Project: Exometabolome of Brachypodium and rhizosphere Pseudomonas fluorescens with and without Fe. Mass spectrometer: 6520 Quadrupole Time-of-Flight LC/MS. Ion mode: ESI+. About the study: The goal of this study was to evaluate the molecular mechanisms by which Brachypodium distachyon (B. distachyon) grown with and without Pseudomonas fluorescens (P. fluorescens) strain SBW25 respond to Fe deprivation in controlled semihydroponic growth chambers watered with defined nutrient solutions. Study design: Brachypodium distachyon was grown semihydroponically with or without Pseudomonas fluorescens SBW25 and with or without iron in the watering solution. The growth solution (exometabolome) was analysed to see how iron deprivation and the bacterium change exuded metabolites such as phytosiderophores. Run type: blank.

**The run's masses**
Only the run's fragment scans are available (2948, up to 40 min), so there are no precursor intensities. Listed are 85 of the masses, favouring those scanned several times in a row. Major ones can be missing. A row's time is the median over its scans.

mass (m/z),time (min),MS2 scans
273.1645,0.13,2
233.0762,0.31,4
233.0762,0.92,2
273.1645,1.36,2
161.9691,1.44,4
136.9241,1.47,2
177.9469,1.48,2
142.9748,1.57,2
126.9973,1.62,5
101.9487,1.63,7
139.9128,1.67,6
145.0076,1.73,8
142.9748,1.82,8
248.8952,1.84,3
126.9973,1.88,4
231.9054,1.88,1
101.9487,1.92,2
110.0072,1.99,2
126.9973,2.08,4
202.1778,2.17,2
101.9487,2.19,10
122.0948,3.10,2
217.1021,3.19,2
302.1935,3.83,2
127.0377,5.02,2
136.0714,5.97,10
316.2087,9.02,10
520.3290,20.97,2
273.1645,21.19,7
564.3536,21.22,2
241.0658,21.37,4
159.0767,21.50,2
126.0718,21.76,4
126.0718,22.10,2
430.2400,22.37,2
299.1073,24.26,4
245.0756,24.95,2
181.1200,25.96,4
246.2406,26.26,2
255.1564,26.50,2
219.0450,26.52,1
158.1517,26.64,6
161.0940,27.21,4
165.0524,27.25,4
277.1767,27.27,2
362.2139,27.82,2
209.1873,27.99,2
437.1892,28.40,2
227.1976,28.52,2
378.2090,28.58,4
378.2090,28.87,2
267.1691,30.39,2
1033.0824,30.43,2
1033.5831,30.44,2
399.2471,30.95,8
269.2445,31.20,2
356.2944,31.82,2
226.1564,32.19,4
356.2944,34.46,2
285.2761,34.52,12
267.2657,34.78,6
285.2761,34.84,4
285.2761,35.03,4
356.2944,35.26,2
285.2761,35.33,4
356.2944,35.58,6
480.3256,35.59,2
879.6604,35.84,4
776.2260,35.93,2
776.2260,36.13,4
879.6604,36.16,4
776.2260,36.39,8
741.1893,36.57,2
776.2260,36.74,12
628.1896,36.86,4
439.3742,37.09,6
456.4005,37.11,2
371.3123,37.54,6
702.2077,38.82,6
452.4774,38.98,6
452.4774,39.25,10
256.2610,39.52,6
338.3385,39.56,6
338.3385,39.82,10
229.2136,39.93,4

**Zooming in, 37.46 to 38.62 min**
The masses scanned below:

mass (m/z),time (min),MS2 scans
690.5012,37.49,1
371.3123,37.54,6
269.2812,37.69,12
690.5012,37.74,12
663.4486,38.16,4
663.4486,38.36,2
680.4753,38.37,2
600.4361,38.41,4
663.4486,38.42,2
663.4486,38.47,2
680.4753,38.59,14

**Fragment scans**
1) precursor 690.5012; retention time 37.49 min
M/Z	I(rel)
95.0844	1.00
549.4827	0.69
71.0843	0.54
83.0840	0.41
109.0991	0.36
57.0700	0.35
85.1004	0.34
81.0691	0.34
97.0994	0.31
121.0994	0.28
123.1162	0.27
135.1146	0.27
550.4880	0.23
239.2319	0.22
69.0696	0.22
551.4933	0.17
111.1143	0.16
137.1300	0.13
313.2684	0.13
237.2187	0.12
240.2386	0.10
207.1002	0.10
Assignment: Fragments are those of a phosphatidylethanolamine. Mass fits PE 32:1, C37H72NO8P, as [M+H]+.
Peaks: m/z 57.0700 C4H9+; m/z 69.0696 C5H9+; m/z 71.0843 C5H11+; m/z 81.0691 C6H9+; m/z 83.0840 C6H11+; m/z 85.1004 C6H13+; m/z 95.0844 C7H11+; m/z 97.0994 C7H13+; m/z 121.0994 C9H13+; m/z 123.1162 C9H15+; m/z 207.1002 C12H15O3+; m/z 237.2187 C16H29O+; m/z 549.4827 C35H65O4+

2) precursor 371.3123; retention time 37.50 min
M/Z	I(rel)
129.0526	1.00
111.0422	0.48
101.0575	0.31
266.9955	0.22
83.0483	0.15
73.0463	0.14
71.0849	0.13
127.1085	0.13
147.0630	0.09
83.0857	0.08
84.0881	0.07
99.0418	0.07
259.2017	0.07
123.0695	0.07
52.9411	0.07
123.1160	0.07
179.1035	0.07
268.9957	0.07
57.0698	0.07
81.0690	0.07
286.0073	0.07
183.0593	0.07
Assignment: Composition C22H43O4+; not identified further.
Peaks: m/z 57.0698 C4H9+; m/z 71.0849 C5H11+; m/z 81.0690 C6H9+; m/z 83.0483 C5H7O+; m/z 83.0857 C6H11+; m/z 111.0422 C6H7O2+; m/z 123.1160 C9H15+; m/z 129.0526 C6H9O3+; m/z 147.0630 C6H11O4+

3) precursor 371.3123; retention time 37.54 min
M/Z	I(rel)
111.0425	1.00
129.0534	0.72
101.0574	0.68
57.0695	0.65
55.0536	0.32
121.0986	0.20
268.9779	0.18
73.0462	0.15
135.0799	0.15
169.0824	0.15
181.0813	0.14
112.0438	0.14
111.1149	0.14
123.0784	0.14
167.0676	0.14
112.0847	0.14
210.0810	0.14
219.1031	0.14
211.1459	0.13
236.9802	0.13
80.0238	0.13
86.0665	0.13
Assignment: Composition C22H43O4+; not identified further. Much of the strong signal is not assigned to this ion.

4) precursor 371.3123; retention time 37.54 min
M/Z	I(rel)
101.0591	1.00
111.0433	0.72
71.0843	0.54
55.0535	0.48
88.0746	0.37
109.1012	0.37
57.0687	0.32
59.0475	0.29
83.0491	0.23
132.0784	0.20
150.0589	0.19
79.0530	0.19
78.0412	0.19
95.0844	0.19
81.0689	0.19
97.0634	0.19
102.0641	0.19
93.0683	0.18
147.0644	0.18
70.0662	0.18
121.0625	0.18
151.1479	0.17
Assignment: By mass alone: 151.1479 C11H19+, 109.1012 C8H13+, 95.0844 C7H11+, 93.0683 C7H9+, 88.0746 C4H10NO+, 83.0491 C5H7O+, 81.0689 C6H9+, 79.0530 C6H7+, 71.0843 C5H11+, 57.0687 C4H9+, 55.0535 C4H7+.

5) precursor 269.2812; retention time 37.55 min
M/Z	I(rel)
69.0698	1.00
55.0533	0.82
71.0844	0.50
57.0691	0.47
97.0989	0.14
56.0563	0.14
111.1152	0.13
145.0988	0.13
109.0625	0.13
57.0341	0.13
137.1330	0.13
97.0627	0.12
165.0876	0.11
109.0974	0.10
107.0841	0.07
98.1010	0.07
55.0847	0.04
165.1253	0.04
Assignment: Tentatively the lipid FOH 18:1 (C18H36O, [M+H]+).
Peaks: m/z 55.0533 C4H7+; m/z 57.0341 C3H5O+; m/z 57.0691 C4H9+; m/z 69.0698 C5H9+; m/z 71.0844 C5H11+; m/z 111.1152 C8H15+

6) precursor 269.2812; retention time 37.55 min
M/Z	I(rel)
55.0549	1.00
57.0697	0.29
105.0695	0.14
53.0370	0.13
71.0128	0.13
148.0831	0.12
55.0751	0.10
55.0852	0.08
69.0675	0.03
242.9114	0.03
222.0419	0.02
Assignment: Composition C18H37O+; not identified further. A better scan would help confirm this.

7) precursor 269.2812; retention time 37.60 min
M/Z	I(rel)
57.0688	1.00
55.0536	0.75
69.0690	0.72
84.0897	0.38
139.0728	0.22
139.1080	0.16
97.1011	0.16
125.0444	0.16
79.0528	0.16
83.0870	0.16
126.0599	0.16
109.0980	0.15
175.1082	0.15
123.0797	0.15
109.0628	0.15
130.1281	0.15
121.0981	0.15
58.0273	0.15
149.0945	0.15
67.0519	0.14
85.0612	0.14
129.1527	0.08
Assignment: Ion C18H37O+, likely [M+H]+ of C18H36O; structure open.

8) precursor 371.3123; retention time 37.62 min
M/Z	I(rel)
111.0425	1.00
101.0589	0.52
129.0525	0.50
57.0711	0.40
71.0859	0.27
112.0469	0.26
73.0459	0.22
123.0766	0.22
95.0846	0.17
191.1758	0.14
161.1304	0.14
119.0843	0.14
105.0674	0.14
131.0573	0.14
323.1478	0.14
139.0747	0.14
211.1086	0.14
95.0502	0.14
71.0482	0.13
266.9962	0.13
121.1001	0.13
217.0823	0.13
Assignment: Composition C22H43O4+; not identified further.
Peaks: m/z 71.0482 C4H7O+; m/z 71.0859 C5H11+; m/z 95.0846 C7H11+; m/z 101.0589 C5H9O2+; m/z 111.0425 C6H7O2+; m/z 119.0843 C9H11+; m/z 121.1001 C9H13+; m/z 129.0525 C6H9O3+; m/z 139.0747 C8H11O2+; m/z 161.1304 C12H17+

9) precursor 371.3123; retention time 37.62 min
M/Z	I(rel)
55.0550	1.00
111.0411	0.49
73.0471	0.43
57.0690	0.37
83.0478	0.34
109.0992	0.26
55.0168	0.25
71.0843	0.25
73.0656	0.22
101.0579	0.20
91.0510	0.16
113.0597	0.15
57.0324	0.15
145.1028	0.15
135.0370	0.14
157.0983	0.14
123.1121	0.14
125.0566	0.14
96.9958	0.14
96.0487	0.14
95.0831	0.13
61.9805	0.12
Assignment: Composition C22H43O4+; not identified further.

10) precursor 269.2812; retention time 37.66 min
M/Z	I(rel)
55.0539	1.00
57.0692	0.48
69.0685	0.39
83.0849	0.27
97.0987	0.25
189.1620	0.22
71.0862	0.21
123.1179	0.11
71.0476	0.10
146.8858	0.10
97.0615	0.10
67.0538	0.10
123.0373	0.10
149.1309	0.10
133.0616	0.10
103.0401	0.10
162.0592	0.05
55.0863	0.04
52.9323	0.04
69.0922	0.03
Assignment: Ion C18H37O+, likely [M+H]+ of C18H36O; structure open.
Peaks: m/z 55.0539 C4H7+; m/z 57.0692 C4H9+; m/z 67.0538 C5H7+; m/z 69.0685 C5H9+; m/z 71.0476 C4H7O+; m/z 83.0849 C6H11+

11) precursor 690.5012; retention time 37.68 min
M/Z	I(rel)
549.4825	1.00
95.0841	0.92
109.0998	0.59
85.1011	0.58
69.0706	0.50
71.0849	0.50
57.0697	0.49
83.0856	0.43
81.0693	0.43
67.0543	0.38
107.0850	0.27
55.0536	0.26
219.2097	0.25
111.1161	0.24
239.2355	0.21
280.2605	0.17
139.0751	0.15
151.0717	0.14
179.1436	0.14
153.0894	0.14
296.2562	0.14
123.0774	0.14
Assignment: Lipid: PE 32:1 (C37H72NO8P, [M+H]+). Sum composition; the individual chains are not resolved.
Peaks: m/z 55.0536 C4H7+; m/z 57.0697 C4H9+; m/z 67.0543 C5H7+; m/z 71.0849 C5H11+; m/z 81.0693 C6H9+; m/z 83.0856 C6H11+; m/z 85.1011 C6H13+; m/z 95.0841 C7H11+; m/z 107.0850 C8H11+; m/z 109.0998 C8H13+; m/z 111.1161 C8H15+; m/z 139.0751 C8H11O2+; m/z 153.0894 C9H13O2+; m/z 219.2097 C16H27+; m/z 239.2355 C16H31O+; m/z 280.2605 C18H34NO+; m/z 296.2562 C18H34NO2+; m/z 549.4825 C35H65O4+

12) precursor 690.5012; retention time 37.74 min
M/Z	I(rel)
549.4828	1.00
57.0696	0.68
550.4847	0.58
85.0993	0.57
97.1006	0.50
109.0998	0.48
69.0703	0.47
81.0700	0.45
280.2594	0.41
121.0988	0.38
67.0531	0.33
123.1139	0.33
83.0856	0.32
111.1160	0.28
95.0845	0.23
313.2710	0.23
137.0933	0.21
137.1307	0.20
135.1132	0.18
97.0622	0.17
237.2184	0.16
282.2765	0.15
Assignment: Level 3: PE 32:1 | C37H72NO8P | [M+H]+.
Peaks: m/z 57.0696 C4H9+; m/z 67.0531 C5H7+; m/z 69.0703 C5H9+; m/z 81.0700 C6H9+; m/z 83.0856 C6H11+; m/z 95.0845 C7H11+; m/z 97.1006 C7H13+; m/z 109.0998 C8H13+; m/z 111.1160 C8H15+; m/z 137.1307 C10H17+; m/z 237.2184 C16H29O+; m/z 280.2594 C18H34NO+; m/z 282.2765 C18H36NO+; m/z 313.2710 C19H37O3+; m/z 549.4828 C35H65O4+

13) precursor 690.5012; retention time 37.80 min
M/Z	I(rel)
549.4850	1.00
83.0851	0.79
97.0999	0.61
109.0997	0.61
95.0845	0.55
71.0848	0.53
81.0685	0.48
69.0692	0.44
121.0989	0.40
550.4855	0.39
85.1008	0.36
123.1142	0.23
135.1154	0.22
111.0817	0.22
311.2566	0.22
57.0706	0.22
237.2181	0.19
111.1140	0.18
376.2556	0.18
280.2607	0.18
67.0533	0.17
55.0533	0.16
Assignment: Fragments are those of a phosphatidylethanolamine. Mass fits PE 32:1, C37H72NO8P, as [M+H]+. Only the total of carbons and double bonds is known.
Peaks: m/z 55.0533 C4H7+; m/z 67.0533 C5H7+; m/z 69.0692 C5H9+; m/z 71.0848 C5H11+; m/z 81.0685 C6H9+; m/z 83.0851 C6H11+; m/z 85.1008 C6H13+; m/z 95.0845 C7H11+; m/z 97.0999 C7H13+; m/z 109.0997 C8H13+; m/z 135.1154 C10H15+; m/z 237.2181 C16H29O+; m/z 280.2607 C18H34NO+; m/z 311.2566 C19H35O3+; m/z 376.2556 C19H39NO4P+; m/z 549.4850 C35H65O4+

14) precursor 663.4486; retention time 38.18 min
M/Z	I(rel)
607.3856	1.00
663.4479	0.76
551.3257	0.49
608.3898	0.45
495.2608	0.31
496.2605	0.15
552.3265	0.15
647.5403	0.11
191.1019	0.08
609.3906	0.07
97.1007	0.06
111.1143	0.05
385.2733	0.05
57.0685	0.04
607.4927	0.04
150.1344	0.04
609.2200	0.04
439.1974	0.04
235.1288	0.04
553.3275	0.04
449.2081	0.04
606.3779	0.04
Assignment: Likely Tris(2,4-di-tert-butylphenyl)phosphate, CC(C)(C)c1ccc(OP(=O)(Oc2ccc(C(C)(C)C)cc2C(C)(C)C)Oc2ccc(C(C)(C)C)cc2C(C)(C)C)c(C(C)(C)C)c1 (C42H63O4P, [M+H]+).
Peaks: m/z 57.0685 C4H9+ from *C(C)(C)C; m/z 97.1007 C7H13+; m/z 439.1974 C26H32O4P+; m/z 495.2608 C30H40O4P+; m/z 551.3257 C34H48O4P+; m/z 607.3856 C38H56O4P+ (C4H8 lost); m/z 663.4479 C42H64O4P+ precursor
Candidates for C42H63O4P [M+H]+, with the chance of each: 0.84 Tris(2,4-di-tert-butylphenyl)phosphate, CC(C)(C)c1ccc(OP(=O)(Oc2ccc(C(C)(C)C)cc2C(C)(C)C)Oc2ccc(C(C)(C)C)cc2C(C)(C)C)c(C(C)(C)C)c1; 0.16 other

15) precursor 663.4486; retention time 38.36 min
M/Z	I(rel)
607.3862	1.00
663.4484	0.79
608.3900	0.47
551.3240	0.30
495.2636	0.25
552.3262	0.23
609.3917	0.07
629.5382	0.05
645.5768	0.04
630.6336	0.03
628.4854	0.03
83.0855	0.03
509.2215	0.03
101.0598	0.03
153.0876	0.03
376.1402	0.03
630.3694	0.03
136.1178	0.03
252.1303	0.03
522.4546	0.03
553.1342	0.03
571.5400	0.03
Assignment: Likely Tris(2,4-di-tert-butylphenyl)phosphate, CC(C)(C)c1ccc(OP(=O)(Oc2ccc(C(C)(C)C)cc2C(C)(C)C)Oc2ccc(C(C)(C)C)cc2C(C)(C)C)c(C(C)(C)C)c1 (C42H63O4P, [M+H]+). Class: Organic phosphoric acids and derivatives.
Peaks: m/z 495.2636 C30H40O4P+; m/z 551.3240 C34H48O4P+; m/z 607.3862 C38H56O4P+ (C4H8 lost); m/z 663.4484 C42H64O4P+ precursor
Candidates for C42H63O4P [M+H]+, with the chance of each: 0.84 Tris(2,4-di-tert-butylphenyl)phosphate, CC(C)(C)c1ccc(OP(=O)(Oc2ccc(C(C)(C)C)cc2C(C)(C)C)Oc2ccc(C(C)(C)C)cc2C(C)(C)C)c(C(C)(C)C)c1; 0.16 other

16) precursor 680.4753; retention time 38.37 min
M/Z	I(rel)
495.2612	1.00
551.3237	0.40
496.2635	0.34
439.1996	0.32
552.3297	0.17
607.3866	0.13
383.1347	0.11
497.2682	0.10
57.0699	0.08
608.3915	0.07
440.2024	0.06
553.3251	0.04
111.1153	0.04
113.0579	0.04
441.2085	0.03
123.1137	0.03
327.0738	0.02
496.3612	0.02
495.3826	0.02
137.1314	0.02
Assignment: Tentatively Tris(2,4-di-tert-butylphenyl)phosphate, CC(C)(C)c1ccc(OP(=O)(Oc2ccc(C(C)(C)C)cc2C(C)(C)C)Oc2ccc(C(C)(C)C)cc2C(C)(C)C)c(C(C)(C)C)c1 or a related isomer (C42H63O4P, [M+NH4]+).
Peaks: m/z 57.0699 C4H9+; m/z 439.1996 C26H32O4P+; m/z 495.2612 C30H40O4P+; m/z 551.3237 C34H48O4P+; m/z 607.3866 C38H56O4P+ (C4H11N lost)
Candidates for C42H63O4P [M+NH4]+, with the chance of each: 0.39 Tris(2,4-di-tert-butylphenyl)phosphate, CC(C)(C)c1ccc(OP(=O)(Oc2ccc(C(C)(C)C)cc2C(C)(C)C)Oc2ccc(C(C)(C)C)cc2C(C)(C)C)c(C(C)(C)C)c1; 0.03 tris(3,5-ditert-butylphenyl) phosphate, CC(C)(C)c1cc(OP(=O)(Oc2cc(C(C)(C)C)cc(C(C)(C)C)c2)Oc2cc(C(C)(C)C)cc(C(C)(C)C)c2)cc(C(C)(C)C)c1; 0.58 other

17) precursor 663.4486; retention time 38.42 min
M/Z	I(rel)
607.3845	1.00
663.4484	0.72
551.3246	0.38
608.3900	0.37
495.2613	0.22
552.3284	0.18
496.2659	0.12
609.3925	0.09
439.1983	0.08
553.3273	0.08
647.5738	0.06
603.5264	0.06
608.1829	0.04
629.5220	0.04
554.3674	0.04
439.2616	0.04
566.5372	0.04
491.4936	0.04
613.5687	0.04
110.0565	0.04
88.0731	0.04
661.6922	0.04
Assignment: Likely Tris(2,4-di-tert-butylphenyl)phosphate, CC(C)(C)c1ccc(OP(=O)(Oc2ccc(C(C)(C)C)cc2C(C)(C)C)Oc2ccc(C(C)(C)C)cc2C(C)(C)C)c(C(C)(C)C)c1 (C42H63O4P, [M+H]+).
Peaks: m/z 439.1983 C26H32O4P+; m/z 495.2613 C30H40O4P+; m/z 551.3246 C34H48O4P+; m/z 607.3845 C38H56O4P+ (C4H8 lost); m/z 663.4484 C42H64O4P+ precursor
Candidates for C42H63O4P [M+H]+, with the chance of each: 0.84 Tris(2,4-di-tert-butylphenyl)phosphate, CC(C)(C)c1ccc(OP(=O)(Oc2ccc(C(C)(C)C)cc2C(C)(C)C)Oc2ccc(C(C)(C)C)cc2C(C)(C)C)c(C(C)(C)C)c1; 0.16 other

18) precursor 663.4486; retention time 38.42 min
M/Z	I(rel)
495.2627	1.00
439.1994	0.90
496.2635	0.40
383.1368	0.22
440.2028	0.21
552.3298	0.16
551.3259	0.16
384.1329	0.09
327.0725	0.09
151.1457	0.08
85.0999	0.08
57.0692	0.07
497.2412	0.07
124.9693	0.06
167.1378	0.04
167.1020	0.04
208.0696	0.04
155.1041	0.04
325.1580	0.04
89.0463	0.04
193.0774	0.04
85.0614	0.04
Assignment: By mass alone: 85.0999 C6H13+, 57.0692 C4H9+.

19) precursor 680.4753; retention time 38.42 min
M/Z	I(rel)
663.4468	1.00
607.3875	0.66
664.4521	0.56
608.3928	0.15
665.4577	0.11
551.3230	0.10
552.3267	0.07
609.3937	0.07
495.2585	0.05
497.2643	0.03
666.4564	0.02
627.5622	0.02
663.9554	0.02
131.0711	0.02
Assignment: Composition C42H67NO4P+; not identified further. This ion alone may not settle the call.
Peaks: m/z 495.2585 C30H40O4P+; m/z 551.3230 C34H48O4P+; m/z 607.3875 C38H56O4P+ (C4H11N lost); m/z 663.4468 C42H64O4P+ (NH3 lost); m/z 664.4521 C42H65O4P+•

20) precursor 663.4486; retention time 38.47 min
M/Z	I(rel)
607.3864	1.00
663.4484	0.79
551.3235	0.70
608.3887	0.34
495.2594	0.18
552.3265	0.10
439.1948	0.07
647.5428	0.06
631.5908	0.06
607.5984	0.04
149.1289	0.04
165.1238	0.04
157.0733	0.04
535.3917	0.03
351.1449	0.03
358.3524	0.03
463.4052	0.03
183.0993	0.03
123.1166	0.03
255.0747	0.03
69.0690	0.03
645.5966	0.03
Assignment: Likely Tris(2,4-di-tert-butylphenyl)phosphate, CC(C)(C)c1ccc(OP(=O)(Oc2ccc(C(C)(C)C)cc2C(C)(C)C)Oc2ccc(C(C)(C)C)cc2C(C)(C)C)c(C(C)(C)C)c1 (C42H63O4P, [M+H]+). Class: Organic phosphoric acids and derivatives.
Peaks: m/z 495.2594 C30H40O4P+; m/z 551.3235 C34H48O4P+; m/z 607.3864 C38H56O4P+ (C4H8 lost); m/z 663.4484 C42H64O4P+ precursor
Candidates for C42H63O4P [M+H]+, with the chance of each: 0.84 Tris(2,4-di-tert-butylphenyl)phosphate, CC(C)(C)c1ccc(OP(=O)(Oc2ccc(C(C)(C)C)cc2C(C)(C)C)Oc2ccc(C(C)(C)C)cc2C(C)(C)C)c(C(C)(C)C)c1; 0.16 other

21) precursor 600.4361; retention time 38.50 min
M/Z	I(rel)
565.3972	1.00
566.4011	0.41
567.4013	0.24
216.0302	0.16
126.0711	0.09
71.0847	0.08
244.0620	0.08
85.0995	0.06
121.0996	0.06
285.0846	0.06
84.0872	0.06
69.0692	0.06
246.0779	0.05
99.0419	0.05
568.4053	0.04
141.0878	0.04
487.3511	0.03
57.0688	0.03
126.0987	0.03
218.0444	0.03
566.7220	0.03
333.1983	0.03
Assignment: Losses from the precursor: H2O + NH3 to 565.3972. By mass alone: 121.0996 C9H13+, 85.0995 C6H13+, 71.0847 C5H11+, 69.0692 C5H9+.

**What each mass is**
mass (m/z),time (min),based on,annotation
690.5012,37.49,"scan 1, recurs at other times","PE 32:1, C37H72NO8P [M+H]+ (perhaps background, or a peak's tail)"
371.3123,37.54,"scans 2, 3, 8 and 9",C22H43O4+
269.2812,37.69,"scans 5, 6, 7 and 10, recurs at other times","tentatively FOH 18:1, C18H36O [M+H]+ (perhaps background, or a peak's tail)"
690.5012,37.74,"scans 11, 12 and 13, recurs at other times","PE 32:1, C37H72NO8P [M+H]+ (perhaps background, or a peak's tail)"
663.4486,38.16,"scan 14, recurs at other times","likely Tris(2,4-di-tert-butylphenyl)phosphate, C42H63O4P [M+H]+, usually a lab contaminant (perhaps background, or a peak's tail)"
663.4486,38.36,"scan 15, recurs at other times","likely Tris(2,4-di-tert-butylphenyl)phosphate, C42H63O4P [M+H]+, usually a lab contaminant (perhaps background, or a peak's tail)"
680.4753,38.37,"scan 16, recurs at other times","tentatively Tris(2,4-di-tert-butylphenyl)phosphate or an isomer, C42H63O4P [M+NH4]+, usually a lab contaminant (perhaps background, or a peak's tail)"
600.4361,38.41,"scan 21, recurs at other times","unknown (perhaps background, or a peak's tail)"
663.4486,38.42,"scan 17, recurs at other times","likely Tris(2,4-di-tert-butylphenyl)phosphate, C42H63O4P [M+H]+, usually a lab contaminant (perhaps background, or a peak's tail)"
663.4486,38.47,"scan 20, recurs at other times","likely Tris(2,4-di-tert-butylphenyl)phosphate, C42H63O4P [M+H]+, usually a lab contaminant (perhaps background, or a peak's tail)"
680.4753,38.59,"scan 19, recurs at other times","probably C42H67NO4P+ (perhaps background, or a peak's tail)"